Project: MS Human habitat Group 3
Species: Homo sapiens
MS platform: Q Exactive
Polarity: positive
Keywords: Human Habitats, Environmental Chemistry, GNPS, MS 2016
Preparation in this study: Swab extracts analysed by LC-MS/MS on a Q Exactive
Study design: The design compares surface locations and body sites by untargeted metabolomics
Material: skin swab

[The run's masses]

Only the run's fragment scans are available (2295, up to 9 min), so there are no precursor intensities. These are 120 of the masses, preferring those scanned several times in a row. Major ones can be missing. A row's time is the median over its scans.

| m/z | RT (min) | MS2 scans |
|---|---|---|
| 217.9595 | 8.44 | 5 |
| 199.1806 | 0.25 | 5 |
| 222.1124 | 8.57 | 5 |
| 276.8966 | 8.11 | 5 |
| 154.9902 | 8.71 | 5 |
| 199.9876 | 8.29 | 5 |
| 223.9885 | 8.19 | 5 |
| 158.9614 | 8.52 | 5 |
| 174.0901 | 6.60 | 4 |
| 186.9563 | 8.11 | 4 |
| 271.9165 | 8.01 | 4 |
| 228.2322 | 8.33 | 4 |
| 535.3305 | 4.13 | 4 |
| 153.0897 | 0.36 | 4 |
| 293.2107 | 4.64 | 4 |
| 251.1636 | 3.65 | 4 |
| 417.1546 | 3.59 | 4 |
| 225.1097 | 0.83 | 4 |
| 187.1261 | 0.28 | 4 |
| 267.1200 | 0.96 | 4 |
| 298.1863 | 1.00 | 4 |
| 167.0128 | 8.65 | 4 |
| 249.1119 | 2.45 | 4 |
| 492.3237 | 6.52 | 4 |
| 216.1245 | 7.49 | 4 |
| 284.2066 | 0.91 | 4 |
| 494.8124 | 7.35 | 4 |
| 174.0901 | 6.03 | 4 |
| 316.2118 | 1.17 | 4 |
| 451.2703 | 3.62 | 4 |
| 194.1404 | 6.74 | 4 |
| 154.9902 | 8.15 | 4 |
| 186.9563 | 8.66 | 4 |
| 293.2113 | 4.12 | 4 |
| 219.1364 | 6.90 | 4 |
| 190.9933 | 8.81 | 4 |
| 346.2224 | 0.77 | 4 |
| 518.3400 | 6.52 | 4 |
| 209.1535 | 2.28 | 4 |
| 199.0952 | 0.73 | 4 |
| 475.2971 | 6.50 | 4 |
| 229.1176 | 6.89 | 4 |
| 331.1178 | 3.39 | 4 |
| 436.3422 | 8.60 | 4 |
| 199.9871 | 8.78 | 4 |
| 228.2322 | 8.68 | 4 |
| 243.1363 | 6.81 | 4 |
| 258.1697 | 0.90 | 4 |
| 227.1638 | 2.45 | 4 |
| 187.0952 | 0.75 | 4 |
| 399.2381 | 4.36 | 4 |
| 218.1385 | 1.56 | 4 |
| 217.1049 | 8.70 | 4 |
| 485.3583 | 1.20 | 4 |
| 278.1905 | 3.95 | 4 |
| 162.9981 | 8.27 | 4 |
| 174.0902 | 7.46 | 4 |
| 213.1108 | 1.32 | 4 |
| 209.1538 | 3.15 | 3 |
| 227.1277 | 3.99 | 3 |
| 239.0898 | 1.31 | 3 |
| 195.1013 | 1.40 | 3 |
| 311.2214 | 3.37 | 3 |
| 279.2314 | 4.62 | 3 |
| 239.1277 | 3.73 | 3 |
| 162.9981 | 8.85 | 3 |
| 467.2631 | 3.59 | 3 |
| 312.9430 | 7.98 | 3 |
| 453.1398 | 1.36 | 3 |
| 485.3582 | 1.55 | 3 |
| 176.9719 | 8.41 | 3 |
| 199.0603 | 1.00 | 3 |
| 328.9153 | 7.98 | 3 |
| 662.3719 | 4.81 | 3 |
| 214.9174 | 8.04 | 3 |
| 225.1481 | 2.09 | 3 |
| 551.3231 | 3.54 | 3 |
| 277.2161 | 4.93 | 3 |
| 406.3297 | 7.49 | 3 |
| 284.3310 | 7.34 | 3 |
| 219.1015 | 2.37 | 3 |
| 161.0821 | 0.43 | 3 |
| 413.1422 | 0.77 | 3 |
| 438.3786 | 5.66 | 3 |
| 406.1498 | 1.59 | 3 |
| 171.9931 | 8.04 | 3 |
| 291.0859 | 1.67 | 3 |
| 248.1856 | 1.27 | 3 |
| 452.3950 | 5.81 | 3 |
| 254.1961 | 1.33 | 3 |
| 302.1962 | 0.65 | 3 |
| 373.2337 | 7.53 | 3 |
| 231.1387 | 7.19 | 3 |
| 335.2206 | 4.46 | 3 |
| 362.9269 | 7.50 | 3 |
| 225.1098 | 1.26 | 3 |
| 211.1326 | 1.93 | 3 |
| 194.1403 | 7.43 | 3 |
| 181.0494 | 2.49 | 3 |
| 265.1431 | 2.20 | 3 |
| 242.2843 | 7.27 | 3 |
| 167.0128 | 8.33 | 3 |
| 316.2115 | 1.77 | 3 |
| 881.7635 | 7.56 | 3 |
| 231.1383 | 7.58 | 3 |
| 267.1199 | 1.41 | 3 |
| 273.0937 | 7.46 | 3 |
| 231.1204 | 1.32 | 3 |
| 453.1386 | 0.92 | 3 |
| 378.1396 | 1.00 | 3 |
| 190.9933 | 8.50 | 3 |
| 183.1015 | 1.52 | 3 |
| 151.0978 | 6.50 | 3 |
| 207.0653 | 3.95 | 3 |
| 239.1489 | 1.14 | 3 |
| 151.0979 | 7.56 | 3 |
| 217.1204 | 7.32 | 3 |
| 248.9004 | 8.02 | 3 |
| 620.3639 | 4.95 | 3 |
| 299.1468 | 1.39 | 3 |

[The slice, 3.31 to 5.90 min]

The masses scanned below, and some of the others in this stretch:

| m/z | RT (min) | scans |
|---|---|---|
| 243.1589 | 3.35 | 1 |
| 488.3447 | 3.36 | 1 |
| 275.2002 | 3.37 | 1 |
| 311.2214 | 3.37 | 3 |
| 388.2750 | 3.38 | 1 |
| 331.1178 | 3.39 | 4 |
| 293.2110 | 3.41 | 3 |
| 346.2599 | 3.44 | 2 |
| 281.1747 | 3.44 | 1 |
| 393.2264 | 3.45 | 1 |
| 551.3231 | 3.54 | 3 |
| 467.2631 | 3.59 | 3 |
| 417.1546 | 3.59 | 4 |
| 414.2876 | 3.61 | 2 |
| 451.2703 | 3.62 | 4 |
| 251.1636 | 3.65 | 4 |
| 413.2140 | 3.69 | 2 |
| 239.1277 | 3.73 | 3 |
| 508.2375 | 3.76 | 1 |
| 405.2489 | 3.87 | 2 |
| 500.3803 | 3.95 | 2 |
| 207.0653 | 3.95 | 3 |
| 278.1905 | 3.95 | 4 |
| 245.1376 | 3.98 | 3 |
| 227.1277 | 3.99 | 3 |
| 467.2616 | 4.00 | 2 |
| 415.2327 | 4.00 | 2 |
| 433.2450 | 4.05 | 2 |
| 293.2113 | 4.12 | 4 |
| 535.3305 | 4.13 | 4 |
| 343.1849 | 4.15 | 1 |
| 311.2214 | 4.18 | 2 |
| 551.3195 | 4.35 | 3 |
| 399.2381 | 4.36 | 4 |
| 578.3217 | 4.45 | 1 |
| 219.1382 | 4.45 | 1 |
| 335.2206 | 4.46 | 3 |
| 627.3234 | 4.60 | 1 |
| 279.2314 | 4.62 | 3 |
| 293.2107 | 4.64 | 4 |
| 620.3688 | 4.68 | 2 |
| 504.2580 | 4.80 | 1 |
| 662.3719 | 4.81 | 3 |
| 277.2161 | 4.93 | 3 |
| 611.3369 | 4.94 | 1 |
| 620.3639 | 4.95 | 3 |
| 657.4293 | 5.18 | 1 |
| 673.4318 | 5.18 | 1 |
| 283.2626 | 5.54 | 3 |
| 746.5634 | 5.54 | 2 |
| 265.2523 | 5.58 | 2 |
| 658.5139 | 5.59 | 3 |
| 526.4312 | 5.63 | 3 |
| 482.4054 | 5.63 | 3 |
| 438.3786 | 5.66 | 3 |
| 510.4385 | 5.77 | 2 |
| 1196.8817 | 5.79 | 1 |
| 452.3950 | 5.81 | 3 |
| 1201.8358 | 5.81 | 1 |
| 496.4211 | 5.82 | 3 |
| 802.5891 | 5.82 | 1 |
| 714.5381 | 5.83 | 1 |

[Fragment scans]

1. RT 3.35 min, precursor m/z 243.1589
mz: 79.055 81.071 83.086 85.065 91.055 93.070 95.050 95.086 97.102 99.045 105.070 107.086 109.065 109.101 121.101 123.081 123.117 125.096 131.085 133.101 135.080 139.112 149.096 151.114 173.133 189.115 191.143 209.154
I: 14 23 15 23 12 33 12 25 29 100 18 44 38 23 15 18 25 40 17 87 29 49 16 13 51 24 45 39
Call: Likely formula C13H22O4 ([M+H]+, ion C13H23O4+).
Peak assignments: 79.055 C6H7+ (loss of C7H16O4); 81.071 C6H9+ (loss of C7H14O4); 83.086 C6H11+ (loss of C7H12O4); 85.065 C5H9O+ (loss of C8H14O3); 91.055 C7H7+; 93.070 C7H9+ (loss of C6H14O4); 95.050 C6H7O+ (loss of C7H16O3); 95.086 C7H11+ (loss of C6H12O4); 97.102 C7H13+ (loss of C6H10O4); 99.045 C5H7O2+ (loss of C8H16O2); 105.070 C8H9+; 107.086 C8H11+ (loss of C5H12O4); 109.065 C7H9O+ (loss of C6H14O3); 109.101 C8H13+ (loss of C5H10O4); 121.101 C9H13+ (loss of C4H10O4); 123.117 C9H15+ (loss of C4H8O4); 131.085 C10H11+; 133.101 C10H13+; 139.112 C9H15O+ (loss of C4H8O3); 149.096 C10H13O+

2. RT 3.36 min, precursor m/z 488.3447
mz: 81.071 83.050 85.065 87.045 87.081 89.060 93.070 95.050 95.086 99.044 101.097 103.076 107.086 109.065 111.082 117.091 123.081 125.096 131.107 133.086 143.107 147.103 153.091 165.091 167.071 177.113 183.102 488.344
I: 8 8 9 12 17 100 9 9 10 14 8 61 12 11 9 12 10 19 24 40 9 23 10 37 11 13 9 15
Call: The ion is C22H50NO10+. Likely class: Organooxygen compounds.
Peak assignments: 81.071 C6H9+; 83.050 C5H7O+; 85.065 C5H9O+; 87.045 C4H7O2+; 87.081 C5H11O+; 89.060 C4H9O2+; 93.070 C7H9+; 95.050 C6H7O+; 95.086 C7H11+; 99.044 C5H7O2+; 101.097 C6H13O+; 103.076 C5H11O2+; 107.086 C8H11+; 109.065 C7H9O+; 117.091 C6H13O2+; 131.107 C7H15O2+; 133.086 C6H13O3+; 143.107 C8H15O2+; 153.091 C9H13O2+; 165.091 C10H13O2+; 167.071 C9H11O3+; 177.113 C8H17O4+; 183.102 C10H15O3+; 488.344 C22H50NO10+ precursor

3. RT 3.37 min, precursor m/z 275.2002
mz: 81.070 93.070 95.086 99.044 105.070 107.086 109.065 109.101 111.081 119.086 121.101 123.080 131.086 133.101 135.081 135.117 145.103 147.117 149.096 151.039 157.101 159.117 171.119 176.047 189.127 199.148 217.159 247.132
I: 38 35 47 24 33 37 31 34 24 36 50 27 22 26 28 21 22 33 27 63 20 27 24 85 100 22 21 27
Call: The ion is C18H27O2+.
Peak assignments: 81.070 C6H9+ (loss of C12H18O2); 93.070 C7H9+ (loss of C11H18O2); 95.086 C7H11+ (loss of C11H16O2); 99.044 C5H7O2+ (loss of C13H20); 105.070 C8H9+ (loss of C10H18O2); 107.086 C8H11+ (loss of C10H16O2); 109.065 C7H9O+ (loss of C11H18O); 109.101 C8H13+ (loss of C10H14O2); 111.081 C7H11O+ (loss of C11H16O); 119.086 C9H11+ (loss of C9H16O2); 121.101 C9H13+ (loss of C9H14O2); 131.086 C10H11+ (loss of C8H16O2); 133.101 C10H13+ (loss of C8H14O2); 135.117 C10H15+ (loss of C8H12O2); 147.117 C11H15+ (loss of C7H12O2); 149.096 C10H13O+ (loss of C8H14O); 157.101 C12H13+ (loss of C6H14O2); 159.117 C12H15+ (loss of C6H12O2); 189.127 C13H17O+ (loss of C5H10O); 199.148 C15H19+ (loss of C3H8O2); 217.159 C15H21O+ (loss of C3H6O)

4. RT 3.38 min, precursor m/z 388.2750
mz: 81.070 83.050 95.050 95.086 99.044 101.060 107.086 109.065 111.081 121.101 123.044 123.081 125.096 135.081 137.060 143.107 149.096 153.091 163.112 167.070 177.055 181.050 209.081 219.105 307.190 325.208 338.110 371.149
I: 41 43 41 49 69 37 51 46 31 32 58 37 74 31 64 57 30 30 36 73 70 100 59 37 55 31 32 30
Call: Low-mass fragments fit 163.112 C11H15O+, 149.096 C10H13O+, 123.044 C7H7O2+, 121.101 C9H13+, 111.081 C7H11O+, 109.065 C7H9O+, 107.086 C8H11+, 101.060 C5H9O2+, 99.044 C5H7O2+, 95.086 C7H11+, 95.050 C6H7O+, 83.050 C5H7O+, 81.070 C6H9+. No formula scored well. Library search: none.

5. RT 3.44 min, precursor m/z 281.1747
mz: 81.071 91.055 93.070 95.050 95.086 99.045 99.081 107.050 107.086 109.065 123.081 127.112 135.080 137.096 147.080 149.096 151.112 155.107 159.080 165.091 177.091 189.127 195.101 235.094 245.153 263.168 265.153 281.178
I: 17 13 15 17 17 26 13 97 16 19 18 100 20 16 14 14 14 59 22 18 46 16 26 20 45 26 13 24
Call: Likely formula C16H24O4 ([M+H]+, ion C16H25O4+).
Peak assignments: 81.071 C6H9+; 91.055 C7H7+ (loss of C9H18O4); 93.070 C7H9+ (loss of C9H16O4); 95.050 C6H7O+ (loss of C10H18O3); 95.086 C7H11+ (loss of C9H14O4); 99.045 C5H7O2+ (loss of C11H18O2); 99.081 C6H11O+ (loss of C10H14O3); 107.050 C7H7O+ (loss of C9H18O3); 107.086 C8H11+ (loss of C8H14O4); 109.065 C7H9O+ (loss of C9H16O3); 127.112 C8H15O+ (loss of C8H10O3); 137.096 C9H13O+ (loss of C7H12O3); 147.080 C10H11O+ (loss of C6H14O3); 149.096 C10H13O+ (loss of C6H12O3); 151.112 C10H15O+ (loss of C6H10O3); 155.107 C9H15O2+ (loss of C7H10O2); 165.091 C10H13O2+ (loss of C6H12O2); 177.091 C11H13O2+ (loss of C5H12O2); 189.127 C13H17O+ (loss of C3H8O3); 195.101 C11H15O3+ (loss of C5H10O); 245.153 C16H21O2+ (loss of 2 H2O); 281.178 C16H25O4+ precursor

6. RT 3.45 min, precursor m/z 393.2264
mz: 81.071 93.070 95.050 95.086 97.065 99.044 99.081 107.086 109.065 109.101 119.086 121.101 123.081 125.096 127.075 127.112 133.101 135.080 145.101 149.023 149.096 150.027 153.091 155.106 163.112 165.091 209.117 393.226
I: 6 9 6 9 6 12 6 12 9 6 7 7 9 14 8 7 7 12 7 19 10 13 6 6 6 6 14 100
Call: Level 4: C22H33O6+.
Peak assignments: 81.071 C6H9+; 93.070 C7H9+; 95.050 C6H7O+; 95.086 C7H11+; 97.065 C6H9O+; 99.044 C5H7O2+; 99.081 C6H11O+; 107.086 C8H11+; 109.065 C7H9O+; 109.101 C8H13+; 119.086 C9H11+; 121.101 C9H13+; 127.075 C7H11O2+; 127.112 C8H15O+; 133.101 C10H13+; 145.101 C11H13+; 149.023 C8H5O3+; 149.096 C10H13O+; 153.091 C9H13O2+; 155.106 C9H15O2+; 163.112 C11H15O+; 165.091 C10H13O2+; 209.117 C12H17O3+ (loss of C10H16O3); 393.226 C22H33O6+ precursor

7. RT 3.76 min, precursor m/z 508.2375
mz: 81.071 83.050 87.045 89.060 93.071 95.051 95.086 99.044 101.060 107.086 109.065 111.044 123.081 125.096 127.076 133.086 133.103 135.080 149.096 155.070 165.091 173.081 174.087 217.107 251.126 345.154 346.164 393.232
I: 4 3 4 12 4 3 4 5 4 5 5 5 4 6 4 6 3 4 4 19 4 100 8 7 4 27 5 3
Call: Likely formula C22H34O12 ([M+NH4]+, ion C22H38NO12+).
Candidates for C22H34O12 [M+NH4]+, with the chance of each: O=C(O)CCCCC(=O)OCCOC(=O)CCCCC(=O)OCCOC(=O)CCCCC(=O)O (in silico) (0.19); bis[2-[2-(4-oxobutanoyloxy)ethoxy]ethyl] hexanedioate, O=CCCC(=O)OCCOCCOC(=O)CCCCC(=O)OCCOCCOC(=O)CCC=O (0.03); not listed (0.78)
Peak assignments: 87.045 C4H7O2+; 89.060 C4H9O2+; 95.086 C7H11+; 99.044 C5H7O2+; 107.086 C8H11+; 109.065 C7H9O+; 111.044 C6H7O2+; 133.086 C6H13O3+; 155.070 C8H11O3+; 173.081 C8H13O4+; 217.107 C10H17O5+; 345.154 C16H25O8+ (loss of C6H13NO4); 346.164 C19H24NO5+

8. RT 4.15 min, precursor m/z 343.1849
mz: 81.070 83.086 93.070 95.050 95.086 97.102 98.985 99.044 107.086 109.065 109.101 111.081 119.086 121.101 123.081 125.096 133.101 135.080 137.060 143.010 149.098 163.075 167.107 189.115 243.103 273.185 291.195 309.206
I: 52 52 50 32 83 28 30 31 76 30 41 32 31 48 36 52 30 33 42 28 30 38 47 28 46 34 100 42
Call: Low-mass fragments fit 133.101 C10H13+, 121.101 C9H13+, 119.086 C9H11+, 111.081 C7H11O+, 109.101 C8H13+, 109.065 C7H9O+, 107.086 C8H11+, 99.044 C5H7O2+, 97.102 C7H13+, 95.086 C7H11+, 95.050 C6H7O+, 93.070 C7H9+, 83.086 C6H11+, 81.070 C6H9+. No formula scored well. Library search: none.

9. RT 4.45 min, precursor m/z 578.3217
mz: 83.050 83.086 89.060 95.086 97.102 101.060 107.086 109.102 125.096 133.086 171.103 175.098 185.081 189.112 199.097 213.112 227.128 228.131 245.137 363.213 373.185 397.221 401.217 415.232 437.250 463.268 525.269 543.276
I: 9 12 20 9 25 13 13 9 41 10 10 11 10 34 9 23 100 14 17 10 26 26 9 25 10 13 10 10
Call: Low-mass fragments fit 133.086 C6H13O3+, 109.102 C8H13+, 107.086 C8H11+, 101.060 C5H9O2+, 97.102 C7H13+, 95.086 C7H11+, 89.060 C4H9O2+, 83.086 C6H11+, 83.050 C5H7O+. Possible markers: 89.060 (polyethylene glycol unit). No formula scored well. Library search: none.

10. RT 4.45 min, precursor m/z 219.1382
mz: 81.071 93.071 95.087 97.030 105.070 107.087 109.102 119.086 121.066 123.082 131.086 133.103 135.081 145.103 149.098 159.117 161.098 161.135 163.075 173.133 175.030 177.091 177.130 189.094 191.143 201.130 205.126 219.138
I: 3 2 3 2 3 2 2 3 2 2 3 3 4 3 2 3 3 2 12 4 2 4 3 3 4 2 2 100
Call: The ion is C14H19O2+.

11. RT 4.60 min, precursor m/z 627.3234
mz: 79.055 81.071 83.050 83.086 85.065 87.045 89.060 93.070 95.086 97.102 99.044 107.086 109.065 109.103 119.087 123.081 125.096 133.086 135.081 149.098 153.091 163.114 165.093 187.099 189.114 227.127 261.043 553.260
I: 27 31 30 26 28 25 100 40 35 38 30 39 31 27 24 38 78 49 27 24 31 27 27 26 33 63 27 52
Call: Low-mass fragments fit 153.091 C9H13O2+, 133.086 C6H13O3+, 109.065 C7H9O+, 107.086 C8H11+, 99.044 C5H7O2+, 97.102 C7H13+, 95.086 C7H11+, 93.070 C7H9+, 89.060 C4H9O2+, 85.065 C5H9O+, 83.086 C6H11+, 83.050 C5H7O+, 79.055 C6H7+. Possible markers: 133.086 (polyethylene glycol unit), 89.060 (polyethylene glycol unit). No formula scored well. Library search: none.

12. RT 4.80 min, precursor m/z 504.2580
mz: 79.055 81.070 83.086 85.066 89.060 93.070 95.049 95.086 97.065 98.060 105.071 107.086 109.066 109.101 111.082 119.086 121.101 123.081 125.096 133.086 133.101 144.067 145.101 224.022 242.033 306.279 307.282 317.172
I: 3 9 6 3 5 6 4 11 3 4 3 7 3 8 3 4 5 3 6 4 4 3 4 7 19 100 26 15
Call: Low-mass fragments fit 121.101 C9H13+, 109.101 C8H13+, 107.086 C8H11+, 95.086 C7H11+, 93.070 C7H9+, 89.060 C4H9O2+, 83.086 C6H11+, 81.070 C6H9+. No formula scored well. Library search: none.

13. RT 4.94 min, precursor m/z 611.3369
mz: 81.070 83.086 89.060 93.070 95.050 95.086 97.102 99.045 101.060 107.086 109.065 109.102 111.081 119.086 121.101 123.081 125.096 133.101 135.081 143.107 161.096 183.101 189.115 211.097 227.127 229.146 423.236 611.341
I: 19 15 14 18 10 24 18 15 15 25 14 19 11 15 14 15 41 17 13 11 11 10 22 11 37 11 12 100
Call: Low-mass fragments fit 143.107 C8H15O2+, 133.101 C10H13+, 121.101 C9H13+, 119.086 C9H11+, 111.081 C7H11O+, 109.102 C8H13+, 109.065 C7H9O+, 107.086 C8H11+, 101.060 C5H9O2+, 99.045 C5H7O2+, 97.102 C7H13+, 95.086 C7H11+, 95.050 C6H7O+, 93.070 C7H9+, 89.060 C4H9O2+, 83.086 C6H11+, 81.070 C6H9+. Possible markers: 89.060 (polyethylene glycol unit). No formula scored well. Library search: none.

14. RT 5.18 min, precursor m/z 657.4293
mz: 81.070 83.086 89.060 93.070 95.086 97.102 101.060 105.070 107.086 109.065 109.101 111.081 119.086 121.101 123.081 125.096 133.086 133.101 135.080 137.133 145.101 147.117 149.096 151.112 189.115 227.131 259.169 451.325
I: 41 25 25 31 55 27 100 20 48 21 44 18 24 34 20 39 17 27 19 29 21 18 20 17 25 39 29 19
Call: Low-mass fragments fit 147.117 C11H15+, 145.101 C11H13+, 137.133 C10H17+, 133.101 C10H13+, 133.086 C6H13O3+, 121.101 C9H13+, 119.086 C9H11+, 111.081 C7H11O+, 109.101 C8H13+, 109.065 C7H9O+, 107.086 C8H11+, 105.070 C8H9+, 101.060 C5H9O2+, 97.102 C7H13+, 95.086 C7H11+, 93.070 C7H9+, 89.060 C4H9O2+, 83.086 C6H11+, 81.070 C6H9+. Possible markers: 133.086 (polyethylene glycol unit), 89.060 (polyethylene glycol unit). No formula scored well. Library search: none.

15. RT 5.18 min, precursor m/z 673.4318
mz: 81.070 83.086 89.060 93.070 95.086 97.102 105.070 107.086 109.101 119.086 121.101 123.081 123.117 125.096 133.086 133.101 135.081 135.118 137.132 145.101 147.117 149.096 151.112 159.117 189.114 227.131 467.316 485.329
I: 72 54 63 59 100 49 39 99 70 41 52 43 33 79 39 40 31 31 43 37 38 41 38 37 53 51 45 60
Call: Low-mass fragments fit 159.117 C12H15+, 151.112 C10H15O+, 149.096 C10H13O+, 147.117 C11H15+, 145.101 C11H13+, 137.132 C10H17+, 133.101 C10H13+, 133.086 C6H13O3+, 123.117 C9H15+, 121.101 C9H13+, 119.086 C9H11+, 109.101 C8H13+, 107.086 C8H11+, 105.070 C8H9+, 97.102 C7H13+, 95.086 C7H11+, 93.070 C7H9+, 89.060 C4H9O2+, 83.086 C6H11+, 81.070 C6H9+. Possible markers: 133.086 (polyethylene glycol unit), 89.060 (polyethylene glycol unit). No formula scored well. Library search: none.

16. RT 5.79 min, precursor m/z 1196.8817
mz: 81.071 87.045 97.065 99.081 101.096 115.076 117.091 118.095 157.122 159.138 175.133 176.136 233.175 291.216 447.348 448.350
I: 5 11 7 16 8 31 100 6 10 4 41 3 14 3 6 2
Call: [M+NH4]+ of C60H122O21; best candidate, uncertain: CC(O)COC(C)COC(C)COC(C)COC(C)COC(C)COC(C)COC(C)COC(C)COC(C)COC(C)COC(C)COC(C)COC(C)COC(C)COC(C)COC(C)COC(C)COC(C)COC(C)CO.
Candidates for C60H122O21 [M+NH4]+, with the chance of each: CC(O)COC(C)COC(C)COC(C)COC(C)COC(C)COC(C)COC(C)COC(C)COC(C)COC(C)COC(C)COC(C)COC(C)COC(C)COC(C)COC(C)COC(C)COC(C)COC(C)CO (0.66); not listed (0.34)
Peak assignments: 81.071 C6H9+; 87.045 C4H7O2+; 97.065 C6H9O+; 99.081 C6H11O+; 101.096 C6H13O+; 115.076 C6H11O2+; 117.091 C6H13O2+; 157.122 C9H17O2+; 159.138 C9H19O2+; 175.133 C9H19O3+; 233.175 C12H25O4+; 447.348 C28H47O4+

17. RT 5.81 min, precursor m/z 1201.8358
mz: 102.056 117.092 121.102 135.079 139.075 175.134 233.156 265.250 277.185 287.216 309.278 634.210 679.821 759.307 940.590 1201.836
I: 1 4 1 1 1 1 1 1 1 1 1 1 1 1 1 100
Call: Comes out with scan 16, and together they fit one molecule, C60H122O21, as [M+NH4]+ there and [M+Na]+ here. [M+Na]+ of C60H122O21; best candidate, uncertain: CC(O)COC(C)COC(C)COC(C)COC(C)COC(C)COC(C)COC(C)COC(C)COC(C)COC(C)COC(C)COC(C)COC(C)COC(C)COC(C)COC(C)COC(C)COC(C)COC(C)CO. This ion alone may not settle the call.
Peak assignments: 117.092 C6H13O2+; 121.102 C9H13+; 139.075 C8H11O2+; 175.134 C9H19O3+; 265.250 C16H34NaO+; 309.278 C20H37O2+; 1201.836 C60H122NaO21+ precursor

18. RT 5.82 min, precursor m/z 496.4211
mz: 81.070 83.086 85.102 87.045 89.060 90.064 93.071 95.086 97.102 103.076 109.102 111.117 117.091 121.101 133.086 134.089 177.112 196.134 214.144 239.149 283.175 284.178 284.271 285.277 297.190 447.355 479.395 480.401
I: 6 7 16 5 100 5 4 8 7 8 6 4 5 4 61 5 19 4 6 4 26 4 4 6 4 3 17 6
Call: Ion formula probably C26H58NO7+.
Candidates for C26H54O7 [M+NH4]+, with the chance of each: 3,6,9,12,15,18-Hexaoxadotriacontan-1-ol, CCCCCCCCCCCCCCOCCOCCOCCOCCOCCOCCO (0.41); not listed (0.59)
Peak assignments: 81.070 C6H9+; 83.086 C6H11+; 85.102 C6H13+; 87.045 C4H7O2+; 95.086 C7H11+; 97.102 C7H13+; 103.076 C5H11O2+; 109.102 C8H13+; 117.091 C6H13O2+; 196.134 C11H18NO2+; 214.144 C11H20NO3+; 239.149 C10H23O6+; 283.175 C12H27O7+; 479.395 C26H55O7+ (loss of NH3)

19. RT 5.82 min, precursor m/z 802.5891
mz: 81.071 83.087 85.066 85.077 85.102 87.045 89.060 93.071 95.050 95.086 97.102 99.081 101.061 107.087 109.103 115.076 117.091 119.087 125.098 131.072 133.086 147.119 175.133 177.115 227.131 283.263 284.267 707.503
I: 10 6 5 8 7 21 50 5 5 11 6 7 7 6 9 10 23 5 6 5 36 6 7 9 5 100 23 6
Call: Likely formula C40H80O14 ([M+NH4]+, ion C40H84NO14+). A better scan would help confirm this.
Candidates for C40H80O14 [M+NH4]+, with the chance of each: CCCCCCCCCCCCCCCCOCCOCCOCCOCCOCCOCCOCCOCCOCCOCCOCCOCC(=O)O (0.42); not listed (0.58)
Peak assignments: 81.071 C6H9+; 85.102 C6H13+; 87.045 C4H7O2+; 89.060 C4H9O2+; 95.086 C7H11+; 97.102 C7H13+; 99.081 C6H11O+; 115.076 C6H11O2+; 117.091 C6H13O2+; 133.086 C6H13O3+; 175.133 C9H19O3+; 283.263 C18H35O2+

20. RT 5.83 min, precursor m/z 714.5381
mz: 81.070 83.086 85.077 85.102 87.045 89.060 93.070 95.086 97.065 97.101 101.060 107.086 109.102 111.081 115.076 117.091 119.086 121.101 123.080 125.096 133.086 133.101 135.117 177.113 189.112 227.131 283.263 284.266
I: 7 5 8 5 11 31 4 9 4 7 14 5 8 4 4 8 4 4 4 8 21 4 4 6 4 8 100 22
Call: Tentatively CCCCCCCCCCCCCCCC(=O)OCCOCCOCCOCCOCCOCCOCCOCCOCCOCCO or a related isomer (C36H72O12, [M+NH4]+). A better scan would help confirm this.
Peak assignments: 81.070 C6H9+; 83.086 C6H11+; 85.102 C6H13+; 87.045 C4H7O2+; 89.060 C4H9O2+; 95.086 C7H11+; 97.065 C6H9O+; 97.101 C7H13+; 101.060 C5H9O2+; 107.086 C8H11+; 109.102 C8H13+; 115.076 C6H11O2+; 117.091 C6H13O2+; 133.086 C6H13O3+; 133.101 C10H13+; 177.113 C8H17O4+; 189.112 C9H17O4+; 283.263 C18H35O2+

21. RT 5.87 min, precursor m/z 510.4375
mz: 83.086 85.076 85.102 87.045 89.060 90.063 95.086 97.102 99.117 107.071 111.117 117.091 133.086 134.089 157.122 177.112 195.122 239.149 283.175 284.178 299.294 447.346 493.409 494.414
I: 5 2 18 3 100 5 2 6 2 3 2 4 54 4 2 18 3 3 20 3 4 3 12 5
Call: Tentatively CCCCCCCCCCCCCCCOCCOCCOCCOCCOCCOCCO or a related isomer (C27H56O7, [M+NH4]+).
Peak assignments: 83.086 C6H11+; 85.102 C6H13+; 97.102 C7H13+; 117.091 C6H13O2+; 283.175 C12H27O7+; 493.409 C27H57O7+ (loss of NH3)

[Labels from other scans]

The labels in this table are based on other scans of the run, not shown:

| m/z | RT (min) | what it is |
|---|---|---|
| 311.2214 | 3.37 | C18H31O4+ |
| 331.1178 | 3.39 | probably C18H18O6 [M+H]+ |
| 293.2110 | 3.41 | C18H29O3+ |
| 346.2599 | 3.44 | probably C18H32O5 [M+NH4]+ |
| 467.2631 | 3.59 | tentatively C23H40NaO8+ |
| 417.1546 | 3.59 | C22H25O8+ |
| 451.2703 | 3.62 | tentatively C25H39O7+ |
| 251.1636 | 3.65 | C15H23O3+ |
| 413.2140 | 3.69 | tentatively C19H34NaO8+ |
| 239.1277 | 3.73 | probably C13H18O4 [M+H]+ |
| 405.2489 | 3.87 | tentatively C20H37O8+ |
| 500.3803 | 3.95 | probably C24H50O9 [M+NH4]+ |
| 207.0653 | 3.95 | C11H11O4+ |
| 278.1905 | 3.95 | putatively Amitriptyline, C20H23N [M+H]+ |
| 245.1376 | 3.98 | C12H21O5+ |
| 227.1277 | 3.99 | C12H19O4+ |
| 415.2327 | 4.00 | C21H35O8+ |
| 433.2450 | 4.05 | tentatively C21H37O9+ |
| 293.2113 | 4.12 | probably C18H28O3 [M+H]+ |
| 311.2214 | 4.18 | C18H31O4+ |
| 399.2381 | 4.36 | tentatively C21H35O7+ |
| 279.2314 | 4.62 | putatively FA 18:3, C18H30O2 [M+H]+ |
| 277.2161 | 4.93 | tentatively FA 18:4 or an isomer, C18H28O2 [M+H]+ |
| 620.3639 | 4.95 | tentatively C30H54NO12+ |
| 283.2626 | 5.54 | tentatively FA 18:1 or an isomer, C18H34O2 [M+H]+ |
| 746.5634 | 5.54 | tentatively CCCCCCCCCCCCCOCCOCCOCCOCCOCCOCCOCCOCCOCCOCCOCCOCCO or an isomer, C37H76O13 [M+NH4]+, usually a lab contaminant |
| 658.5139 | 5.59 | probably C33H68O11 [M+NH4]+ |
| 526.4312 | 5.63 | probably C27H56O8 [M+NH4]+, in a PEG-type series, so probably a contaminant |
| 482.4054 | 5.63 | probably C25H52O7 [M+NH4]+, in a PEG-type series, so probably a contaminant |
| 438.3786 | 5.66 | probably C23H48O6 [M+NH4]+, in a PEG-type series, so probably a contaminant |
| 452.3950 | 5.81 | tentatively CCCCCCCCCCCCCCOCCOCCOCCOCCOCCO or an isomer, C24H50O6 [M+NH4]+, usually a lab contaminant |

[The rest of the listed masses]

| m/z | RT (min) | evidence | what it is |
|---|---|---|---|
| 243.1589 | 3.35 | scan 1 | probably C13H22O4 [M+H]+ |
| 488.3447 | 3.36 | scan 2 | C22H50NO10+ |
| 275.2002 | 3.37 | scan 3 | C18H27O2+ |
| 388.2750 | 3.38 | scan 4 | unknown |
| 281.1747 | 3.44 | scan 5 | probably C16H24O4 [M+H]+ |
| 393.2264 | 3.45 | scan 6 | C22H33O6+ |
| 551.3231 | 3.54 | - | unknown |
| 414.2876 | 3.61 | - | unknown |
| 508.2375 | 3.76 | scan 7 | probably C22H34O12 [M+NH4]+ |
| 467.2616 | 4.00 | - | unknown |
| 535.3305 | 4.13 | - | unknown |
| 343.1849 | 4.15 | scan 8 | unknown |
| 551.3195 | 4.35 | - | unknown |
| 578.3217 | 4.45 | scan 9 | unknown |
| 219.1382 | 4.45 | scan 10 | probably C14H19O2+ |
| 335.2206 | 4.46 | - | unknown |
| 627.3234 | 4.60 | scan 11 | unknown |
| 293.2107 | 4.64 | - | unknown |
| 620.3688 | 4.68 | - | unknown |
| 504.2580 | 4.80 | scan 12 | unknown |
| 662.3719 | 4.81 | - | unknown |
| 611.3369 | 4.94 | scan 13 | unknown |
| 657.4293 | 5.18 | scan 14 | unknown |
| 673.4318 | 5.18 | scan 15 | unknown |
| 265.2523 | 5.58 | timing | probably [M+H-H2O]+ of the molecule that gives 283.2626 (tentatively FA 18:1 or an isomer) |
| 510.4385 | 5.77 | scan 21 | tentatively CCCCCCCCCCCCCCCOCCOCCOCCOCCOCCOCCO or an isomer, C27H56O7 [M+NH4]+, usually a lab contaminant |
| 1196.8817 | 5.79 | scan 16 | tentatively CC(O)COC(C)COC(C)COC(C)COC(C)COC(C)COC(C)COC(C)COC(C)COC(C)COC(C)COC(C)COC(C)COC(C)COC(C)COC(C)COC(C)COC(C)COC(C)COC(C)CO, C60H122O21 [M+NH4]+, usually a lab contaminant |
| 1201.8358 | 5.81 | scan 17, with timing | probably [M+Na]+ of the molecule that gives 1196.8817 (C60H122O21), usually a lab contaminant |
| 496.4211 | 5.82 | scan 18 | tentatively C26H58NO7+, in a PEG-type series, so probably a contaminant |
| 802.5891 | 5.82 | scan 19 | probably C40H80O14 [M+NH4]+ |
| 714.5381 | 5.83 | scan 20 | tentatively CCCCCCCCCCCCCCCC(=O)OCCOCCOCCOCCOCCOCCOCCOCCOCCOCCO or an isomer, C36H72O12 [M+NH4]+, usually a lab contaminant |

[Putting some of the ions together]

- At 5.54 min, 2 masses probably come from one molecule, tentatively FA 18:1 or an isomer (C18H34O2): 283.2626 [M+H]+ and 265.2523 [M+H-H2O]+.
- At 5.79 min, 2 masses probably come from one molecule, tentatively CC(O)COC(C)COC(C)COC(C)COC(C)COC(C)COC(C)COC(C)COC(C)COC(C)COC(C)COC(C)COC(C)COC(C)COC(C)COC(C)COC(C)COC(C)COC(C)COC(C)CO (C60H122O21), usually a lab contaminant: 1196.8817 [M+NH4]+ and 1201.8358 [M+Na]+.